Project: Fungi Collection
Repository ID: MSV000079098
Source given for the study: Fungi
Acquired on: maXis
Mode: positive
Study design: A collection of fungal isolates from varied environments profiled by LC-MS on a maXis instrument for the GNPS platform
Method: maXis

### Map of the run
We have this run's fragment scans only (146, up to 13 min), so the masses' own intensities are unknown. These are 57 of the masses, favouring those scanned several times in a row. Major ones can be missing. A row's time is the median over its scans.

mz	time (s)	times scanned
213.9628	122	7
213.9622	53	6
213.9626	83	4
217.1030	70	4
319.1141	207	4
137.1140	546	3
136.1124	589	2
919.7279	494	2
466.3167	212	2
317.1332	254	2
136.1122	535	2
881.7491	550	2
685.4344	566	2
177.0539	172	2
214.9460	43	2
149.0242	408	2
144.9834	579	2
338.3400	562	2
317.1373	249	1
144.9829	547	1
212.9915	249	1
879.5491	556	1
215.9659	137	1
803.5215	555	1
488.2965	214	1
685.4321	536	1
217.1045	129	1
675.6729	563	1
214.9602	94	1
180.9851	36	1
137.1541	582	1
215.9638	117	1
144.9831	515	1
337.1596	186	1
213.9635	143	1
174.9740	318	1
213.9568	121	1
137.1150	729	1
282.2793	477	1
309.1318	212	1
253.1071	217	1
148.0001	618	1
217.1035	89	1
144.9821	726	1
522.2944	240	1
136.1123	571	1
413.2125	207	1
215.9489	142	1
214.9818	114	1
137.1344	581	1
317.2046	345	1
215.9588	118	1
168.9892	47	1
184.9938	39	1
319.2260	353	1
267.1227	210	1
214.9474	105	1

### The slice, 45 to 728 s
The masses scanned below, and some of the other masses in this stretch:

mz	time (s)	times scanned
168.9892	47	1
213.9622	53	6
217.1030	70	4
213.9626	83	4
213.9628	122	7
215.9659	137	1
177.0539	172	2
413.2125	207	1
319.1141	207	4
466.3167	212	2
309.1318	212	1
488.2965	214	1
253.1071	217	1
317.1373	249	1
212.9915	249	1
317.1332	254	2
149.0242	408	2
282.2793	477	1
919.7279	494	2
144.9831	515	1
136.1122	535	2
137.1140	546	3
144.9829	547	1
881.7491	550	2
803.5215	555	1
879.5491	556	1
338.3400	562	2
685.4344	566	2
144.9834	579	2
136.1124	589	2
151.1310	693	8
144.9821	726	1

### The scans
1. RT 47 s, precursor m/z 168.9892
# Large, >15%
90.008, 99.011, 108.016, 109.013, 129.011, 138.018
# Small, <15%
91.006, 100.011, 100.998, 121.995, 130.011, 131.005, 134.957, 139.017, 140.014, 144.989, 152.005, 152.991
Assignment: Likely magnesium adduct ion: MgC6H6O2Cl+.

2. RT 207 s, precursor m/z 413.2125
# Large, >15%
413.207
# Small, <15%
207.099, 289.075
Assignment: [M+Na]+ of C15H30N6O6, probably Hexa(methoxymethyl)melamine, COCN(COC)c1nc(N(COC)COC)nc(N(COC)COC)n1. Likely class: Organonitrogen compounds. Another ion of the same compound would help confirm this.

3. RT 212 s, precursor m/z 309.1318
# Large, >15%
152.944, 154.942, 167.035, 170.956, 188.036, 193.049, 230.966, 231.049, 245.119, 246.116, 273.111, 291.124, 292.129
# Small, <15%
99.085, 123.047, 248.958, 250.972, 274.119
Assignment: Ion formula probably C16H21O6+.
Peak formulas, by exact mass:
- 291.124: C16H19O5+
- 273.111: C16H17O4+
- 245.119: C15H17O3+
- 193.049: C10H9O4+
- 167.035: C8H7O4+

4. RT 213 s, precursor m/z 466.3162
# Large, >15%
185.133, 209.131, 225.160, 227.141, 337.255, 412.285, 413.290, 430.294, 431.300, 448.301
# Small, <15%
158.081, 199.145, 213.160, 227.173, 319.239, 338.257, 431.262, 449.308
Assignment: C26H43NO6, [M+H]+: glycocholic acid or an isomer (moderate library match). CC(CCC(=O)NCC(=O)O)C1CCC2C3C(O)CC4CC(O)CCC4(C)C3CC(O)C12C. Class: Lipids and lipid-like molecules > Steroids and steroid derivatives.
Peak formulas, by exact mass:
- 430.294: C26H40NO4+
- 412.285: C26H38NO3+
- 319.239: C24H31+
- 227.141: C16H19O+
- 209.131: C16H17+
- 185.133: C14H17+
- 158.081: C7H12NO3+

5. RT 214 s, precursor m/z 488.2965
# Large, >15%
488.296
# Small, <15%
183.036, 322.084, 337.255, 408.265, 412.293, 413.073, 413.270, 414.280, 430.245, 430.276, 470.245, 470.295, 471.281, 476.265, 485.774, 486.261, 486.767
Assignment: Appears at about the same time as scan 4, and the two masses fit one molecule, C26H43NO6, as [M+H]+ there and [M+Na]+ here. So this ion is probably C26H43NNaO6+.

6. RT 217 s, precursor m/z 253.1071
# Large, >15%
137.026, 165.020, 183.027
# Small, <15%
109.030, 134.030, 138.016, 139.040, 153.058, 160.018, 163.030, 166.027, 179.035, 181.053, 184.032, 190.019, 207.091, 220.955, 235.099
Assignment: Likely formula C13H16O5 ([M+H]+, ion C13H17O5+).

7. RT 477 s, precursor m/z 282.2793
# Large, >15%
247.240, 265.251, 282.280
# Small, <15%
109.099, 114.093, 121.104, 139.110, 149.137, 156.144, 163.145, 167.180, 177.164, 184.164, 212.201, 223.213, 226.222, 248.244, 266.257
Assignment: Probably FA 18:1 amide, C18H35NO, as [M+H]+.

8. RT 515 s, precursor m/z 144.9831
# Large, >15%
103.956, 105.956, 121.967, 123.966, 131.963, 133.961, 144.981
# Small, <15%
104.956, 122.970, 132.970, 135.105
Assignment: Reads as inorganic or metal-containing ion.

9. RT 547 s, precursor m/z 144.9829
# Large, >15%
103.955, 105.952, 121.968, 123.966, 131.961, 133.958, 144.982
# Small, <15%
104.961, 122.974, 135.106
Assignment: Reads as inorganic or metal-containing ion.

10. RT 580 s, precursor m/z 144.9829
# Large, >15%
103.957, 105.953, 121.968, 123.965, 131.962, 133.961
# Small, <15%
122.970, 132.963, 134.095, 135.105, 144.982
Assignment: Reads as inorganic or metal-containing ion.

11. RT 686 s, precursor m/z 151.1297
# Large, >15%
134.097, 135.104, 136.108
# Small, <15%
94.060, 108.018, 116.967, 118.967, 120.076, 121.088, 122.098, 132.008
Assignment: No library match. No confident formula.

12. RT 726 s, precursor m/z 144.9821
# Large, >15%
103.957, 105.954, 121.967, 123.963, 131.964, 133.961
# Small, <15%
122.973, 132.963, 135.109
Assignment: Reads as inorganic or metal-containing ion.

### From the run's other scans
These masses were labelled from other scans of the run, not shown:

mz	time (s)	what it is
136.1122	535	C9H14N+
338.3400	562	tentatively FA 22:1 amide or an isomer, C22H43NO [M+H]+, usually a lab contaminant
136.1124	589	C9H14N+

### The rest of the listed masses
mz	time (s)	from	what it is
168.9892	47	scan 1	probably a magnesium adduct ion
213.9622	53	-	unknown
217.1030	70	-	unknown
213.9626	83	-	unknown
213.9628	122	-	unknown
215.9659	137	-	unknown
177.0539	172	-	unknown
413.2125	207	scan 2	likely Hexa(methoxymethyl)melamine, C15H30N6O6 [M+Na]+, usually a lab contaminant
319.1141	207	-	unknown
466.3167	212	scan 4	tentatively glycocholic acid or an isomer, C26H43NO6 [M+H]+
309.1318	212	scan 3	tentatively C16H21O6+
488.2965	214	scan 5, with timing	probably [M+Na]+ of the molecule that gives 466.3167 (tentatively glycocholic acid or an isomer)
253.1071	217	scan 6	probably C13H16O5 [M+H]+
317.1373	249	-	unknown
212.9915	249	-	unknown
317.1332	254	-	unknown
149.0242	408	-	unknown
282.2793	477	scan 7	likely FA 18:1 amide, C18H35NO [M+H]+, usually a lab contaminant
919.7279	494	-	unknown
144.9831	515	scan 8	probably an inorganic or metal-containing ion
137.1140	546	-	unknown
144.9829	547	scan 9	probably an inorganic or metal-containing ion
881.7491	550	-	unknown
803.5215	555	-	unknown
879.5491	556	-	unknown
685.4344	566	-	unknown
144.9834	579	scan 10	probably an inorganic or metal-containing ion
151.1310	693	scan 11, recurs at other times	unknown (perhaps background, or a peak's tail)
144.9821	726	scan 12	probably an inorganic or metal-containing ion

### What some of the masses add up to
- At 212 s, 2 masses probably come from one molecule, tentatively glycocholic acid or an isomer (C26H43NO6): 466.3167 [M+H]+ and 488.2965 [M+Na]+.